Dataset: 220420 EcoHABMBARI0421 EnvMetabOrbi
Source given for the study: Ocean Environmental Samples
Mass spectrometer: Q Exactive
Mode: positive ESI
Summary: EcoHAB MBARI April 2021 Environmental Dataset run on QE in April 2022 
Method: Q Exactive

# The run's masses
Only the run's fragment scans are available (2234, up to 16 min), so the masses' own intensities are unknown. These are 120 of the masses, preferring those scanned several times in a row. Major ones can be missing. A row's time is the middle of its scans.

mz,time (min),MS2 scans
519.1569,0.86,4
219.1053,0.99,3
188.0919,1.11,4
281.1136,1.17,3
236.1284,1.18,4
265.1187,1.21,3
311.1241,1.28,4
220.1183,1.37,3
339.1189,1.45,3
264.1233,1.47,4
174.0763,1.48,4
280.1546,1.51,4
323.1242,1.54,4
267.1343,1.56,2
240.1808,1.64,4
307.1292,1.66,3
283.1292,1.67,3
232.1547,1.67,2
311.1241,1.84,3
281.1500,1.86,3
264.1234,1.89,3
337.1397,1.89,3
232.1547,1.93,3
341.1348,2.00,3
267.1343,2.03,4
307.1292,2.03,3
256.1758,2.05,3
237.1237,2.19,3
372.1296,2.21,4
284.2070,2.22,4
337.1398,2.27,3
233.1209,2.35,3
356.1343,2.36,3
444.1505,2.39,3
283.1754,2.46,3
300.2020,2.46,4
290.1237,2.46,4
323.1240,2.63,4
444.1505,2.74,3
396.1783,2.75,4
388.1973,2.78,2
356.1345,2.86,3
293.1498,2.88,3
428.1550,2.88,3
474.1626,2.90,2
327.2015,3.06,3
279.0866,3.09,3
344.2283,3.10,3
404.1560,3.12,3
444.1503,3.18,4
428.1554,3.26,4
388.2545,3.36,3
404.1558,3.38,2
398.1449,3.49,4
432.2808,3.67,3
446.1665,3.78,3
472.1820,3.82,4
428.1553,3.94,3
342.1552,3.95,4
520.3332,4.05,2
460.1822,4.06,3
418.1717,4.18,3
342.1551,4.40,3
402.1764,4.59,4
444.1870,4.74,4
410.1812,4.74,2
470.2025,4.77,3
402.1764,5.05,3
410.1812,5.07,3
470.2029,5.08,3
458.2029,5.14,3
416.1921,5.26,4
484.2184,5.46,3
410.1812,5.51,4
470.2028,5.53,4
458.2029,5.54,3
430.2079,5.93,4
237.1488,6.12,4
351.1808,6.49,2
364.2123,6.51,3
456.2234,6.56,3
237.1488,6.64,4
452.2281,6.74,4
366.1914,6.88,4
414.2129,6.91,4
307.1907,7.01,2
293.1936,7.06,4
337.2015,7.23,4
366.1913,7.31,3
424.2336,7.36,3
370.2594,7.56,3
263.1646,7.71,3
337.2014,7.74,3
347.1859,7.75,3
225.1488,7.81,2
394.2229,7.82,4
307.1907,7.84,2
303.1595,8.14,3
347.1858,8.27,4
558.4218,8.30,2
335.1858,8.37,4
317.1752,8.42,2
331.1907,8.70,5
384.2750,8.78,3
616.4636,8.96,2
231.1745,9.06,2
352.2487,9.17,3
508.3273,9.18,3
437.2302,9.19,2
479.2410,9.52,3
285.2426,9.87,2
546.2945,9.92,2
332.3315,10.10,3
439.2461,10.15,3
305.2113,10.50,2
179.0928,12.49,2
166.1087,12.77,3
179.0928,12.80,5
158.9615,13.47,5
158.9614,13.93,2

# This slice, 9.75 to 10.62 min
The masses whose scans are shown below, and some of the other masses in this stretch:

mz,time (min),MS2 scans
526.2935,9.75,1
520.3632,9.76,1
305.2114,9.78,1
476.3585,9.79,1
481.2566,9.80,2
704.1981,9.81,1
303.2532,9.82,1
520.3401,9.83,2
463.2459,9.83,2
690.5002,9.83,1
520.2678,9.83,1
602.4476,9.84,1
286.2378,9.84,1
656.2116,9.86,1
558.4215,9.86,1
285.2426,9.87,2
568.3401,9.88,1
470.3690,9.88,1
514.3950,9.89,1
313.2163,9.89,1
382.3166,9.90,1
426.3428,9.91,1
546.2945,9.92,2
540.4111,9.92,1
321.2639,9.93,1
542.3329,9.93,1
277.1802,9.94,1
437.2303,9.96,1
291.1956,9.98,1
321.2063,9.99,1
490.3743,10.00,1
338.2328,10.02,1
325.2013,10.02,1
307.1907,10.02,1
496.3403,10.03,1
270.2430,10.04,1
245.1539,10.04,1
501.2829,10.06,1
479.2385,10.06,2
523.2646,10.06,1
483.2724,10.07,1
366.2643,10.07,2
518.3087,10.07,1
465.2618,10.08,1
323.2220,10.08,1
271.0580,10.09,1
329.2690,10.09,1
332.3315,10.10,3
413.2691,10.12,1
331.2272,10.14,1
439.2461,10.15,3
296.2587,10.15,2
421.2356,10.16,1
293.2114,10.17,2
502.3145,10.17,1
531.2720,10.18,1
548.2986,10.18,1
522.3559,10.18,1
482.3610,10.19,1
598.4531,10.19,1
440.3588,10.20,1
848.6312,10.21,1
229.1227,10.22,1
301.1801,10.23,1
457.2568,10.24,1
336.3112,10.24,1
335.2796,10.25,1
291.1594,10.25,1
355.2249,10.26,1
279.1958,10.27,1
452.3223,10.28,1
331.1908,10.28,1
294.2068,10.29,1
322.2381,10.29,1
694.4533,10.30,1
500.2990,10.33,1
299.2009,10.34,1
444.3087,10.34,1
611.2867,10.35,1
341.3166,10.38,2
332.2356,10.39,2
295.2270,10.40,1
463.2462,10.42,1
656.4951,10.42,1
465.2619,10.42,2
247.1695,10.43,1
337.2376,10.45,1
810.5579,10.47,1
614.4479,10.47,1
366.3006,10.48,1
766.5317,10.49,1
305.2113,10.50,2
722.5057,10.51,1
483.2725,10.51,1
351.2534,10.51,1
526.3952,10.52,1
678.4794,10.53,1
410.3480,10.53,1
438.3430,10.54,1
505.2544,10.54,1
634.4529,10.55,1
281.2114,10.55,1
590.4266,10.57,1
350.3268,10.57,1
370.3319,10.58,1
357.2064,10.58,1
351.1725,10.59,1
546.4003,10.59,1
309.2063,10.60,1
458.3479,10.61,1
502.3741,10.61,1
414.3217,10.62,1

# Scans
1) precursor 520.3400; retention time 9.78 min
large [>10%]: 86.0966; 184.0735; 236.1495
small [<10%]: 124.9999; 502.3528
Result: Probably LPC 18:2, C26H50NO7P, as [M+H]+.
Peak formulas, by exact mass: m/z 184.0735 C5H15NO4P+ | m/z 124.9999 C2H6O4P+ | m/z 86.0966 C5H12N+

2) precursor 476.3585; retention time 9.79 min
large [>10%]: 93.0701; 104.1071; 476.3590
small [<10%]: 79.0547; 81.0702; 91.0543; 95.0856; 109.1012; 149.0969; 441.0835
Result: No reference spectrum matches. Candidate ion formulas, none certain: C25H50NO7+, score 0.78. Assuming C25H50NO7+: assigned ions: 149.0969 C10H13O+, 109.1012 C8H13+, 95.0856 C7H11+, 93.0701 C7H9+, 91.0543 C7H7+, 81.0702 C6H9+, 79.0547 C6H7+.

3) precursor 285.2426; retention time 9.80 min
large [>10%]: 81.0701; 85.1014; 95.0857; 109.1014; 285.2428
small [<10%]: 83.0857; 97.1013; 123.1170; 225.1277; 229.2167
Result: Tentatively the lipid MG 14:0 (C17H34O4, [M+H-H2O]+).
Peak formulas, by exact mass: m/z 285.2428 C17H33O3+ (precursor) | m/z 229.2167 C14H29O2+ (C3H4O lost) | m/z 123.1170 C9H15+ (C8H18O3 lost) | m/z 109.1014 C8H13+ (C9H20O3 lost) | m/z 97.1013 C7H13+ (C10H20O3 lost) | m/z 95.0857 C7H11+ (C10H22O3 lost) | m/z 85.1014 C6H13+ | m/z 83.0857 C6H11+ | m/z 81.0701 C6H9+

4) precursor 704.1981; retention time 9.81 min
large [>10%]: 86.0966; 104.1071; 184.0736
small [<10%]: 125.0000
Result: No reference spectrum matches. Formula: undetermined. Low-mass fragments fit 104.1071 C5H14NO+, 86.0966 C5H12N+.

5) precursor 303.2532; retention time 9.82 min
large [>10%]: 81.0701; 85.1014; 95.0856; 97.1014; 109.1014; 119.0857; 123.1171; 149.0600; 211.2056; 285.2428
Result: Comes out with scan 3, and together they fit one molecule, C17H34O4, as [M+H-H2O]+ there and [M+H]+ here. Tentatively the lipid MG 14:0 (C17H34O4, [M+H]+).
Peak formulas, by exact mass: m/z 285.2428 C17H33O3+ (H2O lost) | m/z 211.2056 C14H27O+ (C3H8O3 lost) | m/z 123.1171 C9H15+ | m/z 119.0857 C9H11+ | m/z 109.1014 C8H13+ | m/z 97.1014 C7H13+ | m/z 95.0856 C7H11+ | m/z 85.1014 C6H13+ | m/z 81.0701 C6H9+

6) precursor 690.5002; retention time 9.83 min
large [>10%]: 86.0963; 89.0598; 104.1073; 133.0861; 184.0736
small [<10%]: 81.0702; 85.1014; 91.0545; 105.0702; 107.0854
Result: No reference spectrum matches. Formula: undetermined. Low-mass fragments fit 133.0861 C6H13O3+, 107.0854 C8H11+, 105.0702 C8H9+, 104.1073 C5H14NO+, 91.0545 C7H7+, 89.0598 C4H9O2+, 86.0963 C5H12N+, 85.1014 C6H13+, 81.0702 C6H9+.

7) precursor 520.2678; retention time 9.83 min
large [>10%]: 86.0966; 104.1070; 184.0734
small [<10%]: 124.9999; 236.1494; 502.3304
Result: Best ion formula, uncertain: C24H43NO9P+. This ion alone may not settle the call.
Peak formulas, by exact mass: m/z 236.1494 C10H22NO5+ | m/z 184.0734 C5H15NO4P+ | m/z 124.9999 C2H6O4P+ | m/z 104.1070 C5H14NO+ | m/z 86.0966 C5H12N+

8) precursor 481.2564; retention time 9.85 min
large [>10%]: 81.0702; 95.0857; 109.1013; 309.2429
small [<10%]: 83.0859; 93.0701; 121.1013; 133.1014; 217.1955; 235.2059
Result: Lipid LPG 16:2 (C22H41O9P, [M+H]+); chains and positions are not fixed.
Peak formulas, by exact mass: m/z 309.2429 C19H33O3+ (C3H9O6P lost) | m/z 235.2059 C16H27O+ | m/z 217.1955 C16H25+ | m/z 133.1014 C10H13+ | m/z 121.1013 C9H13+ | m/z 109.1013 C8H13+ | m/z 95.0857 C7H11+ | m/z 93.0701 C7H9+ | m/z 83.0859 C6H11+ | m/z 81.0702 C6H9+

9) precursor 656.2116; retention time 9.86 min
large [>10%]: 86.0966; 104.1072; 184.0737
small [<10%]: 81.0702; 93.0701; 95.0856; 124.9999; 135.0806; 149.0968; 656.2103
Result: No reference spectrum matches. Candidate ion formulas, none certain: C34H35NNaO11+, score 0.20; C30H39ClNO13+, score 0.12. Low-mass fragments fit 104.1072 C5H14NO+, 86.0966 C5H12N+.

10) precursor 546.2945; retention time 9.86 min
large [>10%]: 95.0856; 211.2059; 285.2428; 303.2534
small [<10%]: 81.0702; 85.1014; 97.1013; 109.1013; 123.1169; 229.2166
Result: Tentatively the lipid SQMG 14:0 (C23H44O11S, [M+NH4]+).
Peak formulas, by exact mass: m/z 303.2534 C17H35O4+ | m/z 285.2428 C17H33O3+ | m/z 229.2166 C14H29O2+ | m/z 211.2059 C14H27O+ | m/z 123.1169 C9H15+ | m/z 109.1013 C8H13+ | m/z 97.1013 C7H13+ | m/z 95.0856 C7H11+ | m/z 85.1014 C6H13+ | m/z 81.0702 C6H9+

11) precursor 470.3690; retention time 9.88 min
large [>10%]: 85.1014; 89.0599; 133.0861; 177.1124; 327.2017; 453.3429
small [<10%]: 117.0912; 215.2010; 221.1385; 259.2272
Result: [M+NH4]+ of C23H48O8; best candidate, uncertain: CCCCCCCCCOCCOCCOCCOCCOCCOCCOCCO. Likely class: Organooxygen compounds.
Possible structures for C23H48O8 [M+NH4]+ (probability): CCCCCCCCCOCCOCCOCCOCCOCCOCCOCCO, p=0.62 | something else, p=0.38
Peak formulas, by exact mass: m/z 453.3429 C23H49O8+ (NH3 lost) | m/z 327.2017 C14H31O8+ (C9H21N lost) | m/z 215.2010 C13H27O2+ | m/z 177.1124 C8H17O4+ | m/z 133.0861 C6H13O3+ | m/z 117.0912 C6H13O2+ | m/z 89.0599 C4H9O2+ | m/z 85.1014 C6H13+

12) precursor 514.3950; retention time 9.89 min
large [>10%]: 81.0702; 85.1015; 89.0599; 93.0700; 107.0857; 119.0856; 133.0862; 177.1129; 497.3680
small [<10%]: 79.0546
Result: Tentatively CCCCCCCCCOCCOCCOCCOCCOCCOCCOCCOCCO or a related isomer (C25H52O9, [M+NH4]+). Likely class: Organooxygen compounds.
Possible structures for C25H52O9 [M+NH4]+ (probability): CCCCCCCCCOCCOCCOCCOCCOCCOCCOCCOCCO, p=0.27 | something else, p=0.73
Peak formulas, by exact mass: m/z 497.3680 C25H53O9+ (NH3 lost) | m/z 177.1129 C8H17O4+ | m/z 133.0862 C6H13O3+ | m/z 119.0856 C9H11+ | m/z 107.0857 C8H11+ | m/z 93.0700 C7H9+ | m/z 89.0599 C4H9O2+ | m/z 85.1015 C6H13+ | m/z 81.0702 C6H9+ | m/z 79.0546 C6H7+

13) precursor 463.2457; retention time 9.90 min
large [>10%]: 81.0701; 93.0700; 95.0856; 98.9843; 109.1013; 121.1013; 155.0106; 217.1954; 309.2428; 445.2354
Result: Elutes with scan 8, and together they fit one molecule, C22H41O9P, as [M+H]+ there and [M+H-H2O]+ here. That would make the ion C22H40O8P+.
Peak formulas, by exact mass: m/z 445.2354 C22H38O7P+ (H2O lost) | m/z 309.2428 C19H33O3+ (C3H7O5P lost) | m/z 217.1954 C16H25+ | m/z 155.0106 C3H8O5P+ | m/z 121.1013 C9H13+ | m/z 109.1013 C8H13+ | m/z 98.9843 H4O4P+ | m/z 95.0856 C7H11+ | m/z 93.0700 C7H9+ | m/z 81.0701 C6H9+

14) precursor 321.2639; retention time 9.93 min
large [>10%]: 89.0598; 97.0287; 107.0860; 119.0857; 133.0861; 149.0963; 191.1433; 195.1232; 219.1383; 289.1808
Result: Likely formula C17H36O5 ([M+H]+, ion C17H37O5+). Likely class: Organooxygen compounds. This scan alone may not settle the call.
Possible structures for C17H36O5 [M+H]+ (probability): 2-[2-[2-(2-nonoxyethoxy)ethoxy]ethoxy]ethanol, CCCCCCCCCOCCOCCOCCOCCO, p=0.24 | something else, p=0.76
Peak formulas, by exact mass: m/z 195.1232 C8H19O5+ (C9H18 lost) | m/z 149.0963 C10H13O+ | m/z 119.0857 C9H11+ | m/z 107.0860 C8H11+ | m/z 97.0287 C5H5O2+

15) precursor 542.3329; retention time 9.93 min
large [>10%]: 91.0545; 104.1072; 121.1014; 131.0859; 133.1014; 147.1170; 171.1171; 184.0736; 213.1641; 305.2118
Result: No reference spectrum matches. Formula: undetermined. Low-mass fragments fit 171.1171 C13H15+, 147.1170 C11H15+, 133.1014 C10H13+, 131.0859 C10H11+, 121.1014 C9H13+, 104.1072 C5H14NO+, 91.0545 C7H7+.

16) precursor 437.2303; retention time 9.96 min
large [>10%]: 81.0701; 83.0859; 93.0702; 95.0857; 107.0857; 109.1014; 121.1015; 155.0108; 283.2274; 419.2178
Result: Best ion formula, uncertain: C20H38O8P+. This ion alone may not settle the call.
Peak formulas, by exact mass: m/z 283.2274 C17H31O3+ (C3H7O5P lost) | m/z 155.0108 C3H8O5P+ | m/z 121.1015 C9H13+ | m/z 109.1014 C8H13+ | m/z 107.0857 C8H11+ | m/z 95.0857 C7H11+ | m/z 93.0702 C7H9+ | m/z 83.0859 C6H11+ | m/z 81.0701 C6H9+

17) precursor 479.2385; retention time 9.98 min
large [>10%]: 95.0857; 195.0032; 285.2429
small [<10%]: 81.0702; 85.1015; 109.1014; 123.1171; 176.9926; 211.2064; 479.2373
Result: Tentatively the lipid LPG 14:0 (C20H41O9P, [M+Na]+).
Peak formulas, by exact mass: m/z 479.2373 C20H41NaO9P+ (precursor) | m/z 285.2429 C17H33O3+ (C3H8NaO6P lost) | m/z 211.2064 C14H27O+ | m/z 195.0032 C3H9NaO6P+ | m/z 109.1014 C8H13+ | m/z 95.0857 C7H11+ | m/z 85.1015 C6H13+ | m/z 81.0702 C6H9+

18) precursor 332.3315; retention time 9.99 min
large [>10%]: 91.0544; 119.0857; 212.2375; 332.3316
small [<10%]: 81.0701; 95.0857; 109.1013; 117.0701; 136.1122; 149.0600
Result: Likely dodecyl-[(4-ethylphenyl)methyl]-dimethylazanium, CCCCCCCCCCCC[N+](C)(C)Cc1ccc(CC)cc1 or a close isomer (C23H42N, [M]+). Likely class: Benzene and substituted derivatives.
Peak formulas, by exact mass: m/z 332.3316 C23H42N+ (precursor) | m/z 212.2375 C14H30N+ (C9H12 lost) | m/z 136.1122 C9H14N+ (C14H28 lost) | m/z 119.0857 C9H11+ | m/z 91.0544 C7H7+

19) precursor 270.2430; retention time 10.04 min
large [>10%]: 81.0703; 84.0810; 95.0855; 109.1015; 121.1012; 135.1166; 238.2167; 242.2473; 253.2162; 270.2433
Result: Likely formula C16H31NO2 ([M+H]+, ion C16H32NO2+).
Peak formulas, by exact mass: m/z 270.2433 C16H32NO2+ (precursor) | m/z 253.2162 C16H29O2+ (NH3 lost) | m/z 242.2473 C15H32NO+ (CO lost) | m/z 238.2167 C15H28NO+ (CH4O lost) | m/z 135.1166 C10H15+ | m/z 121.1012 C9H13+ | m/z 109.1015 C8H13+ (C8H19NO2 lost) | m/z 95.0855 C7H11+ (C9H21NO2 lost) | m/z 84.0810 C5H10N+ (C11H22O2 lost) | m/z 81.0703 C6H9+ (C10H23NO2 lost)

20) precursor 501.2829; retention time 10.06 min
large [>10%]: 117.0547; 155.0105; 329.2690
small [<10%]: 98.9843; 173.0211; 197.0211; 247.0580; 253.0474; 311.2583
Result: Tentatively the lipid LPG 16:0;O (C22H45O10P, [M+H]+).
Peak formulas, by exact mass: m/z 329.2690 C19H37O4+ (C3H9O6P lost) | m/z 311.2583 C19H35O3+ | m/z 253.0474 C8H14O7P+ | m/z 197.0211 C5H10O6P+ | m/z 173.0211 C3H10O6P+ | m/z 155.0105 C3H8O5P+ | m/z 117.0547 C5H9O3+ | m/z 98.9843 H4O4P+

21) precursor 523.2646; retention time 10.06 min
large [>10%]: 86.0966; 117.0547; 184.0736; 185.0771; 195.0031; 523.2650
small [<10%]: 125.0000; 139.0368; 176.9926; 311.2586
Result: Elutes with scan 20, and together they fit one molecule, C22H45O10P, as [M+H]+ there and [M+Na]+ here. From this scan alone: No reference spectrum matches. Formula: undetermined. Low-mass fragments fit 117.0547 C5H9O3+, 86.0966 C5H12N+.

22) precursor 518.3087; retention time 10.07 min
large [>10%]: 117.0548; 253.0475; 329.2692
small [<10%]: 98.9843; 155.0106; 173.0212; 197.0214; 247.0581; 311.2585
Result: Comes out with scan 20, and together they fit one molecule, C22H45O10P, as [M+H]+ there and [M+NH4]+ here. Tentatively the lipid LPG 16:0;O (C22H45O10P, [M+NH4]+).
Peak formulas, by exact mass: m/z 329.2692 C19H37O4+ | m/z 311.2585 C19H35O3+ | m/z 253.0475 C8H14O7P+ | m/z 173.0212 C3H10O6P+ | m/z 155.0106 C3H8O5P+ | m/z 117.0548 C5H9O3+ | m/z 98.9843 H4O4P+

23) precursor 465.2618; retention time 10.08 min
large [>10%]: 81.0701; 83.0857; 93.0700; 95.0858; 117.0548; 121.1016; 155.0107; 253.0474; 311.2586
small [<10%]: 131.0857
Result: Best ion formula, uncertain: C22H42O8P+. This scan alone may not settle the call.
Peak formulas, by exact mass: m/z 311.2586 C19H35O3+ (C3H7O5P lost) | m/z 253.0474 C8H14O7P+ | m/z 155.0107 C3H8O5P+ | m/z 131.0857 C10H11+ | m/z 121.1016 C9H13+ | m/z 117.0548 C5H9O3+ | m/z 95.0858 C7H11+ | m/z 93.0700 C7H9+ | m/z 83.0857 C6H11+ | m/z 81.0701 C6H9+

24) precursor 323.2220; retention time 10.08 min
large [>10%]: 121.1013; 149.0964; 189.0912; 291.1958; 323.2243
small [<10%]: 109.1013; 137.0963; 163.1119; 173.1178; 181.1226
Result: Tentatively the lipid FA 18:4;O2 methyl ester (C19H30O4, [M+H]+).
Peak formulas, by exact mass: m/z 323.2243 C19H31O4+ (precursor) | m/z 291.1958 C18H27O3+ (CH4O lost) | m/z 181.1226 C11H17O2+ (C8H14O2 lost) | m/z 173.1178 C9H17O3+ (C10H14O lost) | m/z 163.1119 C11H15O+ (C8H16O3 lost) | m/z 149.0964 C10H13O+ (C9H18O3 lost) | m/z 137.0963 C9H13O+ (C10H18O3 lost) | m/z 121.1013 C9H13+ | m/z 109.1013 C8H13+

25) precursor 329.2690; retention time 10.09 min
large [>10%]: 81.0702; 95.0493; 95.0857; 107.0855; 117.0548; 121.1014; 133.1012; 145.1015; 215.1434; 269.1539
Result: Best ion formula, uncertain: C19H37O4+.
Peak formulas, by exact mass: m/z 145.1015 C11H13+ | m/z 133.1012 C10H13+ | m/z 121.1014 C9H13+ | m/z 117.0548 C5H9O3+ | m/z 107.0855 C8H11+ | m/z 95.0857 C7H11+ | m/z 95.0493 C6H7O+ | m/z 81.0702 C6H9+

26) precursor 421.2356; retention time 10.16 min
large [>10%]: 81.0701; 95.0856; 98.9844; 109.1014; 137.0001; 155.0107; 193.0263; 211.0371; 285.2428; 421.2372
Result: Tentatively the lipid LPG 14:0 (C20H41O9P, [M+H-2H2O]+).
Peak formulas, by exact mass: m/z 421.2372 C20H38O7P+ (precursor) | m/z 285.2428 C17H33O3+ (C3H5O4P lost) | m/z 211.0371 C6H12O6P+ | m/z 193.0263 C6H10O5P+ | m/z 155.0107 C3H8O5P+ | m/z 137.0001 C3H6O4P+ | m/z 109.1014 C8H13+ | m/z 98.9844 H4O4P+ | m/z 95.0856 C7H11+ | m/z 81.0701 C6H9+

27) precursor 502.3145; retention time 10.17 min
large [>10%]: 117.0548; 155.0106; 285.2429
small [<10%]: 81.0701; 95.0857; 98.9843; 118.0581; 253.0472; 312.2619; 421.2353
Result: Likely formula C22H45O9P ([M+NH4]+, ion C22H49NO9P+).
Peak formulas, by exact mass: m/z 421.2353 C20H38O7P+ | m/z 285.2429 C17H33O3+ | m/z 155.0106 C3H8O5P+ | m/z 117.0548 C5H9O3+ | m/z 98.9843 H4O4P+ | m/z 95.0857 C7H11+

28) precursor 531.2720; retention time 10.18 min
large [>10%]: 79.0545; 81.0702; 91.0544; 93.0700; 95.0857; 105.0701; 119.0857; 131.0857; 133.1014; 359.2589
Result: Tentatively the lipid LPG 20:5 (C26H43O9P, [M+H]+).
Peak formulas, by exact mass: m/z 359.2589 C23H35O3+ (C3H9O6P lost) | m/z 133.1014 C10H13+ | m/z 131.0857 C10H11+ | m/z 119.0857 C9H11+ | m/z 105.0701 C8H9+ | m/z 95.0857 C7H11+ | m/z 93.0700 C7H9+ | m/z 91.0544 C7H7+ | m/z 81.0702 C6H9+ | m/z 79.0545 C6H7+

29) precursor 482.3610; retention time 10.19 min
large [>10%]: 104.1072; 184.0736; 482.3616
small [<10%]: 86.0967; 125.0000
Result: Probably LPC O-16:0, C24H52NO6P, as [M+H]+.
Peak formulas, by exact mass: m/z 482.3616 C24H53NO6P+ (precursor) | m/z 184.0736 C5H15NO4P+ | m/z 125.0000 C2H6O4P+ | m/z 104.1072 C5H14NO+ | m/z 86.0967 C5H12N+

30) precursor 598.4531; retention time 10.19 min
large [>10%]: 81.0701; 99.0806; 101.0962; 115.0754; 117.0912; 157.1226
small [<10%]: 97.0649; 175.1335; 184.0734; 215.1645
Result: Likely formula C30H60O10 ([M+NH4]+, ion C30H64NO10+).
Possible structures for C30H60O10 [M+NH4]+ (probability): C=CCOCC(C)OCC(C)OCC(C)OCC(C)OCC(C)OCC(C)OCC(C)OCC(C)OCC(C)O (in silico), p=0.09 | 1,5,9,13,17,21,25,29,33,37-decaoxacyclotetracontane, C1COCCCOCCCOCCCOCCCOCCCOCCCOCCCOCCCOCCCOC1, p=0.05 | C=CCOC(C)COC(C)COC(C)COC(C)COC(C)COC(C)COC(C)COC(C)COC(C)CO (in silico), p=0.03 | something else, p=0.83
Peak formulas, by exact mass: m/z 215.1645 C12H23O3+ | m/z 175.1335 C9H19O3+ | m/z 157.1226 C9H17O2+ | m/z 117.0912 C6H13O2+ | m/z 115.0754 C6H11O2+ | m/z 101.0962 C6H13O+ | m/z 99.0806 C6H11O+ | m/z 97.0649 C6H9O+ | m/z 81.0701 C6H9+

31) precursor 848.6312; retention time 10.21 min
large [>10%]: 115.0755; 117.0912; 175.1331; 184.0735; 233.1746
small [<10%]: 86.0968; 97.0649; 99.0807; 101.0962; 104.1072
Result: Likely CC(O)COC(C)COC(C)COC(C)COC(C)COC(C)COC(C)COC(C)COC(C)COC(C)COC(C)COC(C)COC(C)COC(C)CO (C42H86O15, [M+NH4]+). Likely class: Organooxygen compounds.
Possible structures for C42H86O15 [M+NH4]+ (probability): CC(O)COC(C)COC(C)COC(C)COC(C)COC(C)COC(C)COC(C)COC(C)COC(C)COC(C)COC(C)COC(C)COC(C)CO, p=0.76 | something else, p=0.24
Peak formulas, by exact mass: m/z 233.1746 C12H25O4+ | m/z 175.1331 C9H19O3+ | m/z 117.0912 C6H13O2+ | m/z 115.0755 C6H11O2+ | m/z 101.0962 C6H13O+ | m/z 99.0807 C6H11O+ | m/z 97.0649 C6H9O+

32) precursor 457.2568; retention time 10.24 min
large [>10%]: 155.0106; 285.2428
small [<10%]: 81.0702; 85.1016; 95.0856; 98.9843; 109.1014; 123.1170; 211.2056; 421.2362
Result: Appears at about the same time as scan 26, and together they fit one molecule, C20H41O9P, as [M+H-2H2O]+ there and [M+H]+ here. Probably LPG 14:0, C20H41O9P, as [M+H]+.
Peak formulas, by exact mass: m/z 421.2362 C20H38O7P+ (2 H2O lost) | m/z 285.2428 C17H33O3+ (C3H9O6P lost) | m/z 155.0106 C3H8O5P+ | m/z 109.1014 C8H13+ | m/z 98.9843 H4O4P+ | m/z 95.0856 C7H11+ | m/z 81.0702 C6H9+

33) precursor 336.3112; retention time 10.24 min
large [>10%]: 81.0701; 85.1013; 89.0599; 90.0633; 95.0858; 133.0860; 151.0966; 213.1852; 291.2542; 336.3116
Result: Likely Triethylene Glycol Monododecyl Ether, CCCCCCCCCCCCOCCOCCOCCO or a close isomer (C18H38O4, [M+NH4]+).
Possible structures for C18H38O4 [M+NH4]+ (probability): Triethylene Glycol Monododecyl Ether, CCCCCCCCCCCCOCCOCCOCCO, p=0.43 | something else, p=0.57
Peak formulas, by exact mass: m/z 336.3116 C18H42NO4+ (precursor) | m/z 291.2542 C16H35O4+ (C2H7N lost) | m/z 151.0966 C6H15O4+ (C12H27N lost) | m/z 95.0858 C7H11+ | m/z 85.1013 C6H13+ | m/z 81.0701 C6H9+

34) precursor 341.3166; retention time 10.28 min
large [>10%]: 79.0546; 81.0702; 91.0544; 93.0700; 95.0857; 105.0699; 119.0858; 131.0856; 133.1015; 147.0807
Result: Likely formula C20H40N2O2 ([M+H]+, ion C20H41N2O2+). This scan alone may not settle the call.
Peak formulas, by exact mass: m/z 147.0807 C10H11O+ | m/z 133.1015 C10H13+ | m/z 131.0856 C10H11+ | m/z 119.0858 C9H11+ | m/z 105.0699 C8H9+ | m/z 95.0857 C7H11+ | m/z 93.0700 C7H9+ | m/z 91.0544 C7H7+ | m/z 81.0702 C6H9+ | m/z 79.0546 C6H7+

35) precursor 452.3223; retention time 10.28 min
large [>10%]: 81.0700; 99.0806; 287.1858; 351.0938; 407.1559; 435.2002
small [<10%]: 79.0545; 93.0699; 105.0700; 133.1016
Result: The ion is C22H46NO8+. This scan alone may not settle the call. Much of the strong signal is not assigned to this ion.

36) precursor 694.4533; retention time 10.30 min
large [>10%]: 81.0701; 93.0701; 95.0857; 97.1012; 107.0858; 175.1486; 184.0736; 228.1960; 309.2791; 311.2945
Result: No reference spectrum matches. Candidate ion formulas, none certain: C38H64NO10+, score 0.81. Assuming C38H64NO10+: fragment formulas: 311.2945 C20H39O2+, 309.2791 C20H37O2+, 228.1960 C13H26NO2+, 175.1486 C13H19+, 107.0858 C8H11+, 97.1012 C7H13+, 95.0857 C7H11+, 93.0701 C7H9+, 81.0701 C6H9+.

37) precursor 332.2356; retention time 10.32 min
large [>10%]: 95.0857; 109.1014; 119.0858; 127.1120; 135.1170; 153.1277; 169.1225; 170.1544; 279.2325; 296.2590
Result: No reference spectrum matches. Formula: undetermined. Precursor loses HCl to 296.2590. Low-mass fragments fit 170.1544 C10H20NO+, 169.1225 C10H17O2+, 153.1277 C10H17O+, 135.1170 C10H15+, 127.1120 C8H15O+, 119.0858 C9H11+, 109.1014 C8H13+, 95.0857 C7H11+.

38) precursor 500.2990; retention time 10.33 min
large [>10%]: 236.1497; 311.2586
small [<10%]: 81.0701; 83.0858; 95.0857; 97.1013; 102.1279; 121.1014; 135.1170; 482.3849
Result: Best ion formula, uncertain: C22H47NO9P+. Likely class: Glycerophospholipids.
Peak formulas, by exact mass: m/z 311.2586 C19H35O3+ | m/z 236.1497 C10H22NO5+ | m/z 135.1170 C10H15+ | m/z 121.1014 C9H13+ | m/z 97.1013 C7H13+ | m/z 95.0857 C7H11+ | m/z 83.0858 C6H11+ | m/z 81.0701 C6H9+

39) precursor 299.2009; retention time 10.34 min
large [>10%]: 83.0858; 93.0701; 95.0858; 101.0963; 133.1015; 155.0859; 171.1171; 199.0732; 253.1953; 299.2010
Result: The ion is C20H27O2+.
Peak formulas, by exact mass: m/z 299.2010 C20H27O2+ (precursor) | m/z 253.1953 C19H25+ (CH2O2 lost) | m/z 171.1171 C13H15+ (C7H12O2 lost) | m/z 155.0859 C12H11+ (C8H16O2 lost) | m/z 133.1015 C10H13+ (C10H14O2 lost) | m/z 101.0963 C6H13O+ (C14H14O lost) | m/z 95.0858 C7H11+ | m/z 93.0701 C7H9+ | m/z 83.0858 C6H11+

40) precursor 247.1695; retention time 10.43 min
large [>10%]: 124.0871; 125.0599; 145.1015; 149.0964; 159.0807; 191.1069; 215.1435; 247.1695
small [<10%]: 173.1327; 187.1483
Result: The ion is C16H23O2+.
Peak formulas, by exact mass: m/z 247.1695 C16H23O2+ (precursor) | m/z 215.1435 C15H19O+ (CH4O lost) | m/z 191.1069 C12H15O2+ (C4H8 lost) | m/z 187.1483 C14H19+ (C2H4O2 lost) | m/z 173.1327 C13H17+ (C3H6O2 lost) | m/z 159.0807 C11H11O+ (C5H12O lost) | m/z 149.0964 C10H13O+ (C6H10O lost) | m/z 145.1015 C11H13+ (C5H10O2 lost) | m/z 125.0599 C7H9O2+ (C9H14 lost)

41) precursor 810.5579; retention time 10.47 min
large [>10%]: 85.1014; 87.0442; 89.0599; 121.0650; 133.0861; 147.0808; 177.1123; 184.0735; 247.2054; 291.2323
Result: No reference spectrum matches. Formula: undetermined. Low-mass fragments fit 133.0861 C6H13O3+, 121.0650 C8H9O+, 89.0599 C4H9O2+, 87.0442 C4H7O2+, 85.1014 C6H13+.

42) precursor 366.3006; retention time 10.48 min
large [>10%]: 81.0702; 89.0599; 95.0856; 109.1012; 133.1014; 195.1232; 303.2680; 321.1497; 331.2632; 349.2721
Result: The ion is C22H40NO3+.
Peak formulas, by exact mass: m/z 331.2632 C22H35O2+ (H2O + NH3 lost) | m/z 303.2680 C21H35O+ (CH5NO2 lost) | m/z 133.1014 C10H13+ | m/z 109.1012 C8H13+ | m/z 95.0856 C7H11+ | m/z 81.0702 C6H9+

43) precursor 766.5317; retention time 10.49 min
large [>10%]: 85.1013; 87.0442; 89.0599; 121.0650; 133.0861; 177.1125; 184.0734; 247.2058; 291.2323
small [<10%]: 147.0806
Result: Tentatively CCCCCCCCCc1ccc(OCCOCCOCCOCCOCCOCCOCCOCCOCCOCCOCCOCCO)cc1 or a related isomer (C39H72O13, [M+NH4]+).
Possible structures for C39H72O13 [M+NH4]+ (probability): CCCCCCCCCc1ccc(OCCOCCOCCOCCOCCOCCOCCOCCOCCOCCOCCOCCO)cc1, p=0.33 | CCCCCCC(C)(C)c1ccc(OCCOCCOCCOCCOCCOCCOCCOCCOCCOCCOCCOCCO)cc1, p=0.04 | something else, p=0.63
Peak formulas, by exact mass: m/z 291.2323 C19H31O2+ | m/z 247.2058 C17H27O+ | m/z 177.1125 C8H17O4+ | m/z 147.0806 C10H11O+ | m/z 133.0861 C6H13O3+ | m/z 121.0650 C8H9O+ | m/z 89.0599 C4H9O2+ | m/z 87.0442 C4H7O2+ | m/z 85.1013 C6H13+

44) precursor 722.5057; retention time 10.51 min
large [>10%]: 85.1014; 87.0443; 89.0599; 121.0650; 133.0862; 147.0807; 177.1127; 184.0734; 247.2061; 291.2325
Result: Tentatively CCCCCCCCCc1ccc(OCCOCCOCCOCCOCCOCCOCCOCCOCCOCCOCCO)cc1 or a related isomer (C37H68O12, [M+NH4]+). Likely class: Phenol ethers.
Possible structures for C37H68O12 [M+NH4]+ (probability): CCCCCCCCCc1ccc(OCCOCCOCCOCCOCCOCCOCCOCCOCCOCCOCCO)cc1, p=0.34 | CCCCCCC(C)(C)c1ccc(OCCOCCOCCOCCOCCOCCOCCOCCOCCOCCOCCO)cc1, p=0.09 | CCC(C)CCC(CC)c1ccc(OCCOCCOCCOCCOCCOCCOCCOCCOCCOCCOCCO)cc1, p=0.04 | something else, p=0.53
Peak formulas, by exact mass: m/z 291.2325 C19H31O2+ | m/z 247.2061 C17H27O+ | m/z 177.1127 C8H17O4+ | m/z 147.0807 C10H11O+ | m/z 133.0862 C6H13O3+ | m/z 121.0650 C8H9O+ | m/z 89.0599 C4H9O2+ | m/z 87.0443 C4H7O2+ | m/z 85.1014 C6H13+

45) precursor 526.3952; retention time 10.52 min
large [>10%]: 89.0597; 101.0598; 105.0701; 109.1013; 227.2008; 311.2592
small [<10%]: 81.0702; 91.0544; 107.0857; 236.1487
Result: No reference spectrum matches. Candidate ion formulas, none certain: C26H56NO9+, score 0.54. Top candidate: [M+NH4]+ of C26H52O9. Assuming C26H56NO9+: assigned ions: 236.1487 C10H22NO5+, 227.2008 C14H27O2+, 109.1013 C8H13+, 107.0857 C8H11+, 105.0701 C8H9+, 101.0598 C5H9O2+, 91.0544 C7H7+, 89.0597 C4H9O2+, 81.0702 C6H9+.

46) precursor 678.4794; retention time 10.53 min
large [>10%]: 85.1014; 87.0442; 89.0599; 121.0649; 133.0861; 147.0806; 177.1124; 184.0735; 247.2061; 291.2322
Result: Tentatively CCCCCCCCCc1ccc(OCCOCCOCCOCCOCCOCCOCCOCCOCCOCCO)cc1 or a related isomer (C35H64O11, [M+NH4]+). Likely class: Phenol ethers.
Possible structures for C35H64O11 [M+NH4]+ (probability): CCCCCCCCCc1ccc(OCCOCCOCCOCCOCCOCCOCCOCCOCCOCCO)cc1, p=0.18 | CCCCCCC(C)(C)c1ccc(OCCOCCOCCOCCOCCOCCOCCOCCOCCOCCO)cc1, p=0.14 | CC(C)CC(C)CC(C)c1ccc(OCCOCCOCCOCCOCCOCCOCCOCCOCCOCCO)cc1, p=0.06 | something else, p=0.62
Peak formulas, by exact mass: m/z 291.2322 C19H31O2+ | m/z 247.2061 C17H27O+ | m/z 177.1124 C8H17O4+ | m/z 147.0806 C10H11O+ | m/z 133.0861 C6H13O3+ | m/z 121.0649 C8H9O+ | m/z 89.0599 C4H9O2+ | m/z 87.0442 C4H7O2+ | m/z 85.1014 C6H13+

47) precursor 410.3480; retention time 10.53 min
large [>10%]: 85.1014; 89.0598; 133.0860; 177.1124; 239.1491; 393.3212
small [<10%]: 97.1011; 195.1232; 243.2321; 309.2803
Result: Tentatively 2-[2-[2-[2-(2-undecoxyethoxy)ethoxy]ethoxy]ethoxy]ethanol, CCCCCCCCCCCOCCOCCOCCOCCOCCO or a related isomer (C21H44O6, [M+NH4]+). Likely class: Organooxygen compounds.
Peak formulas, by exact mass: m/z 393.3212 C21H45O6+ (NH3 lost) | m/z 239.1491 C10H23O6+ (C11H25N lost) | m/z 195.1232 C8H19O5+ | m/z 97.1011 C7H13+ | m/z 85.1014 C6H13+

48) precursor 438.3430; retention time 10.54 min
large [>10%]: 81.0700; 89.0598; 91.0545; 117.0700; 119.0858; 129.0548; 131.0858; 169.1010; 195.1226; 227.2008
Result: Tentatively CCCCCCCCCCCC(=O)OCCOCCOCCOCCOCCO or a related isomer (C22H44O7, [M+NH4]+).
Possible structures for C22H44O7 [M+NH4]+ (probability): CCCCCCCCCCCC(=O)OCCOCCOCCOCCOCCO, p=0.35 | something else, p=0.65
Peak formulas, by exact mass: m/z 227.2008 C14H27O2+ | m/z 195.1226 C8H19O5+ | m/z 169.1010 C13H13+ | m/z 131.0858 C10H11+ | m/z 129.0548 C6H9O3+ | m/z 119.0858 C9H11+ | m/z 117.0700 C9H9+ | m/z 91.0545 C7H7+ | m/z 89.0598 C4H9O2+ | m/z 81.0700 C6H9+

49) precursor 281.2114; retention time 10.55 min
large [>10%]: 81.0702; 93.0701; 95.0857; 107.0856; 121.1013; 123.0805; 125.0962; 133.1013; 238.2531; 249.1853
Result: Tentatively the lipid FA 16:3;O methyl ester (C17H28O3, [M+H]+).
Peak formulas, by exact mass: m/z 249.1853 C16H25O2+ (CH4O lost) | m/z 133.1013 C10H13+ (C7H16O3 lost) | m/z 125.0962 C8H13O+ (C9H16O2 lost) | m/z 123.0805 C8H11O+ (C9H18O2 lost) | m/z 121.1013 C9H13+ (C8H16O3 lost) | m/z 107.0856 C8H11+ (C9H18O3 lost) | m/z 95.0857 C7H11+ (C10H18O3 lost) | m/z 93.0701 C7H9+ (C10H20O3 lost) | m/z 81.0702 C6H9+

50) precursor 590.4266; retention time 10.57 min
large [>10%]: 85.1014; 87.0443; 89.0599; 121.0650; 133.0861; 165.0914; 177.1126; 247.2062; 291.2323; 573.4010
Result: Tentatively CCCCCCCCCc1ccc(OCCOCCOCCOCCOCCOCCOCCOCCO)cc1 or a related isomer (C31H56O9, [M+NH4]+). Likely class: Phenol ethers.
Possible structures for C31H56O9 [M+NH4]+ (probability): CCCCCCCCCc1ccc(OCCOCCOCCOCCOCCOCCOCCOCCO)cc1, p=0.30 | CCCCCCC(C)(C)c1ccc(OCCOCCOCCOCCOCCOCCOCCOCCO)cc1, p=0.20 | something else, p=0.50
Peak formulas, by exact mass: m/z 573.4010 C31H57O9+ (NH3 lost) | m/z 291.2323 C19H31O2+ | m/z 247.2062 C17H27O+ | m/z 165.0914 C10H13O2+ | m/z 121.0650 C8H9O+ | m/z 87.0443 C4H7O2+ | m/z 85.1014 C6H13+

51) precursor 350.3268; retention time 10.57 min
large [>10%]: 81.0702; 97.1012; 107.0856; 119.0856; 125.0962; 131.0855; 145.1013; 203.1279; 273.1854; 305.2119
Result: Best ion formula, uncertain: C19H44NO4+. This scan alone may not settle the call.

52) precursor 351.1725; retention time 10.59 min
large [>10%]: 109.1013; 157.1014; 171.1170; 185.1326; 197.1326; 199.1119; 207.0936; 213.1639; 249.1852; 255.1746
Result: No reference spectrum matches. Candidate ion formulas, none certain: C19H28O4P+, score 0.29. Low-mass fragments fit 171.1170 C13H15+, 157.1014 C12H13+, 109.1013 C8H13+.

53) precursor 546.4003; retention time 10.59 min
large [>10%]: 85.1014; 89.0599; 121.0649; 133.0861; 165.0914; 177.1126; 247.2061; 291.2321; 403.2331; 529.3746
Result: Tentatively CCCCCCCCCc1ccc(OCCOCCOCCOCCOCCOCCOCCO)cc1 or a related isomer (C29H52O8, [M+NH4]+). Likely class: Benzene and substituted derivatives.
Possible structures for C29H52O8 [M+NH4]+ (probability): CCCCCCCCCc1ccc(OCCOCCOCCOCCOCCOCCOCCO)cc1, p=0.22 | CCCCCCC(C)(C)c1ccc(OCCOCCOCCOCCOCCOCCOCCO)cc1, p=0.18 | something else, p=0.60
Peak formulas, by exact mass: m/z 529.3746 C29H53O8+ (NH3 lost) | m/z 403.2331 C20H35O8+ (C9H21N lost) | m/z 291.2321 C19H31O2+ | m/z 247.2061 C17H27O+ | m/z 165.0914 C10H13O2+ | m/z 121.0649 C8H9O+ | m/z 85.1014 C6H13+

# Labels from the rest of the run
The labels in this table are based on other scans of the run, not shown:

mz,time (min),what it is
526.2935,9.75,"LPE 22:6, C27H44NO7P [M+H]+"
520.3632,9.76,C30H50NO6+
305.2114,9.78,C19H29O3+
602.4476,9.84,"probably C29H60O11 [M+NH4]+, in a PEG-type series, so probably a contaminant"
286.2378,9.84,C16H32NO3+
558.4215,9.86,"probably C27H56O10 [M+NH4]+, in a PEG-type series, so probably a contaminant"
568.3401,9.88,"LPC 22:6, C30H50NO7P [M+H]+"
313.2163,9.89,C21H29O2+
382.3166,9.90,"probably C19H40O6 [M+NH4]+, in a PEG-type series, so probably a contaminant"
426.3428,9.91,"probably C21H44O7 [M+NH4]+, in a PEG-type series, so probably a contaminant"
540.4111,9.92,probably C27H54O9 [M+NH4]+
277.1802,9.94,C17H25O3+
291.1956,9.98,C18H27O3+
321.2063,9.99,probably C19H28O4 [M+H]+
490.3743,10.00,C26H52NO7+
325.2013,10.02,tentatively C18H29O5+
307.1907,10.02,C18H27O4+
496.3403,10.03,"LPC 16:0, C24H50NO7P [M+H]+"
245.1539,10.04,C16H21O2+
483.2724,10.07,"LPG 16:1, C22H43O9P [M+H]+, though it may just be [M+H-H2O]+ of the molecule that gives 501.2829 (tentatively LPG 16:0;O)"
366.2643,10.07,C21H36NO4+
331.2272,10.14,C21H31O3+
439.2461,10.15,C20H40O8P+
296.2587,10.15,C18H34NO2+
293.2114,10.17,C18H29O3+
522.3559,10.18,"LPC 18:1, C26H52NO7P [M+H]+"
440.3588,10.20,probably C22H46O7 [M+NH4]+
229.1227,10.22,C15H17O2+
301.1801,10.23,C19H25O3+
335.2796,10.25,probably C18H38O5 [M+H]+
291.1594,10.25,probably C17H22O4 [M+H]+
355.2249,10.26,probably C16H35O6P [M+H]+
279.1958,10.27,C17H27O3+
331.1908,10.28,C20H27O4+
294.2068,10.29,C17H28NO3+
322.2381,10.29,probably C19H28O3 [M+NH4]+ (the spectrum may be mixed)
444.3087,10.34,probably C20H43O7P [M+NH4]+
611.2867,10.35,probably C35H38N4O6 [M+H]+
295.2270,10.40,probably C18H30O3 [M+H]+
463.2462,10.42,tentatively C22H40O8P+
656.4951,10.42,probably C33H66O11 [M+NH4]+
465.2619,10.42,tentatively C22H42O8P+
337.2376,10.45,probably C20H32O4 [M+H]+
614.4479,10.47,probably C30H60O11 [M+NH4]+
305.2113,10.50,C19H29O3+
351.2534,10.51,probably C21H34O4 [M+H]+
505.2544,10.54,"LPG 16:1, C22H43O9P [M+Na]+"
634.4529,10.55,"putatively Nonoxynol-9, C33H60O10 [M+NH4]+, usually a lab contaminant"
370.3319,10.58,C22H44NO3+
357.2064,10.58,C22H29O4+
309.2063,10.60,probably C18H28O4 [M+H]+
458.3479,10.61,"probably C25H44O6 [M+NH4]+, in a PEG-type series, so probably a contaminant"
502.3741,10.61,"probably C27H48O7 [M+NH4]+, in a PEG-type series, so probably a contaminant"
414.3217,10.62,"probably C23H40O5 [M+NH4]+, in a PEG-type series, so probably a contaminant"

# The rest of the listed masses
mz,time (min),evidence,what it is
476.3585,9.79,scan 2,unknown
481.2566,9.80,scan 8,"LPG 16:2, C22H41O9P [M+H]+"
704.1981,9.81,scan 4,unknown
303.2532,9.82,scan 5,"tentatively MG 14:0, C17H34O4 [M+H]+"
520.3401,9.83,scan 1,"likely LPC 18:2, C26H50NO7P [M+H]+"
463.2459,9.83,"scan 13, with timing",probably [M+H-H2O]+ of the molecule that gives 481.2566 (LPG 16:2)
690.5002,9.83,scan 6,unknown
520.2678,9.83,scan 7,tentatively C24H43NO9P+
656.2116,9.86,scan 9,unknown
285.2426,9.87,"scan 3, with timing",probably [M+H-H2O]+ of the molecule that gives 303.2532 (tentatively MG 14:0)
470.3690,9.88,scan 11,"tentatively CCCCCCCCCOCCOCCOCCOCCOCCOCCOCCO, C23H48O8 [M+NH4]+, usually a lab contaminant"
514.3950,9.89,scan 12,"tentatively CCCCCCCCCOCCOCCOCCOCCOCCOCCOCCOCCO or an isomer, C25H52O9 [M+NH4]+, usually a lab contaminant"
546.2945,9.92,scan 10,"tentatively SQMG 14:0, C23H44O11S [M+NH4]+"
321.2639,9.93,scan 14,probably C17H36O5 [M+H]+
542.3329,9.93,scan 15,unknown
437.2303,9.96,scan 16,tentatively C20H38O8P+
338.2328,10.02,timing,probably [M+NH4]+ of the molecule that gives 321.2063 (C19H28O4)
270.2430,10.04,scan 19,probably C16H31NO2 [M+H]+
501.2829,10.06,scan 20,"tentatively LPG 16:0;O, C22H45O10P [M+H]+"
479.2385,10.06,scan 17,"tentatively LPG 14:0, C20H41O9P [M+Na]+"
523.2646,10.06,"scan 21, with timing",probably [M+Na]+ of the molecule that gives 501.2829 (tentatively LPG 16:0;O)
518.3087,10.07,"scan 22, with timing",probably [M+NH4]+ of the molecule that gives 501.2829 (tentatively LPG 16:0;O)
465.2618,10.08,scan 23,tentatively C22H42O8P+
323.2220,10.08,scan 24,"tentatively FA 18:4;O2 methyl ester, C19H30O4 [M+H]+"
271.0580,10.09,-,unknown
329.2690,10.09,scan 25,tentatively C19H37O4+
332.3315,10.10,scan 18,"likely dodecyl-[(4-ethylphenyl)methyl]-dimethylazanium or an isomer, C23H42N [M]+, usually a lab contaminant"
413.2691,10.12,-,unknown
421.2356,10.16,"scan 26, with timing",probably [M+H-2H2O]+ of the molecule that gives 457.2568 (likely LPG 14:0)
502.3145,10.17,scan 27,probably C22H45O9P [M+NH4]+
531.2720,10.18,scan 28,"tentatively LPG 20:5, C26H43O9P [M+H]+"
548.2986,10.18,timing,probably [M+NH4]+ of the molecule that gives 531.2720 (tentatively LPG 20:5)
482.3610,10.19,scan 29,"likely LPC O-16:0, C24H52NO6P [M+H]+"
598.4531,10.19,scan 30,probably C30H60O10 [M+NH4]+
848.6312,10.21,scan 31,"likely CC(O)COC(C)COC(C)COC(C)COC(C)COC(C)COC(C)COC(C)COC(C)COC(C)COC(C)COC(C)COC(C)COC(C)CO, C42H86O15 [M+NH4]+, usually a lab contaminant"
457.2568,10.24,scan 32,"likely LPG 14:0, C20H41O9P [M+H]+"
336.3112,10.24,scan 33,"likely Triethylene Glycol Monododecyl Ether or an isomer, C18H38O4 [M+NH4]+, usually a lab contaminant"
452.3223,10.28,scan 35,probably C22H46NO8+ (the spectrum may be mixed)
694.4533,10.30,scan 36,unknown
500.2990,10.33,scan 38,tentatively C22H47NO9P+
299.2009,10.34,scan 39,C20H27O2+
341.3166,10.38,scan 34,probably C20H40N2O2 [M+H]+
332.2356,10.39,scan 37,unknown
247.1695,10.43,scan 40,C16H23O2+
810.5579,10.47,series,"probably an ethoxylated polymer, one of a series 44.026 Da apart in neutral mass"
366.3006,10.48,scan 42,C22H40NO3+
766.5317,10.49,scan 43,"tentatively CCCCCCCCCc1ccc(OCCOCCOCCOCCOCCOCCOCCOCCOCCOCCOCCOCCO)cc1 or an isomer, C39H72O13 [M+NH4]+, usually a lab contaminant"
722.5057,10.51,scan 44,"tentatively CCCCCCCCCc1ccc(OCCOCCOCCOCCOCCOCCOCCOCCOCCOCCOCCO)cc1 or an isomer, C37H68O12 [M+NH4]+, usually a lab contaminant"
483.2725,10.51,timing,probably [M+H]+ of the molecule that gives 505.2544 (LPG 16:1)
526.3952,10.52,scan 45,unknown
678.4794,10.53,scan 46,"tentatively CCCCCCCCCc1ccc(OCCOCCOCCOCCOCCOCCOCCOCCOCCOCCO)cc1 or an isomer, C35H64O11 [M+NH4]+, usually a lab contaminant"
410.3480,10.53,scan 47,"tentatively 2-[2-[2-[2-(2-undecoxyethoxy)ethoxy]ethoxy]ethoxy]ethanol or an isomer, C21H44O6 [M+NH4]+, usually a lab contaminant"
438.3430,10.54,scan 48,"tentatively CCCCCCCCCCCC(=O)OCCOCCOCCOCCOCCO or an isomer, C22H44O7 [M+NH4]+, usually a lab contaminant"
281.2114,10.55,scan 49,"tentatively FA 16:3;O methyl ester, C17H28O3 [M+H]+"
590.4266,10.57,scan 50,"tentatively CCCCCCCCCc1ccc(OCCOCCOCCOCCOCCOCCOCCOCCO)cc1 or an isomer, C31H56O9 [M+NH4]+, usually a lab contaminant"
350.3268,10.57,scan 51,tentatively C19H44NO4+
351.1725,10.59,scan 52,unknown
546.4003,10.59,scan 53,"tentatively CCCCCCCCCc1ccc(OCCOCCOCCOCCOCCOCCOCCO)cc1 or an isomer, C29H52O8 [M+NH4]+, usually a lab contaminant"

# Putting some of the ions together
- At 9.80 min, 2 masses probably come from one molecule, LPG 16:2 (C22H41O9P): 481.2566 [M+H]+ and 463.2459 [M+H-H2O]+.
- At 9.82 min, 2 masses probably come from one molecule, tentatively MG 14:0 (C17H34O4): 303.2532 [M+H]+ and 285.2426 [M+H-H2O]+.
- At 9.99 min, 2 masses probably come from one molecule, C19H28O4: 321.2063 [M+H]+ and 338.2328 [M+NH4]+.
- At 10.06 min, 3 masses probably come from one molecule, tentatively LPG 16:0;O (C22H45O10P): 501.2829 [M+H]+, 523.2646 [M+Na]+ and 518.3087 [M+NH4]+.
- At 10.18 min, 2 masses probably come from one molecule, tentatively LPG 20:5 (C26H43O9P): 531.2720 [M+H]+ and 548.2986 [M+NH4]+.
- At 10.24 min, 2 masses probably come from one molecule, likely LPG 14:0 (C20H41O9P): 457.2568 [M+H]+ and 421.2356 [M+H-2H2O]+.
- At 10.54 min, 2 masses probably come from one molecule, LPG 16:1 (C22H43O9P): 505.2544 [M+Na]+ and 483.2725 [M+H]+.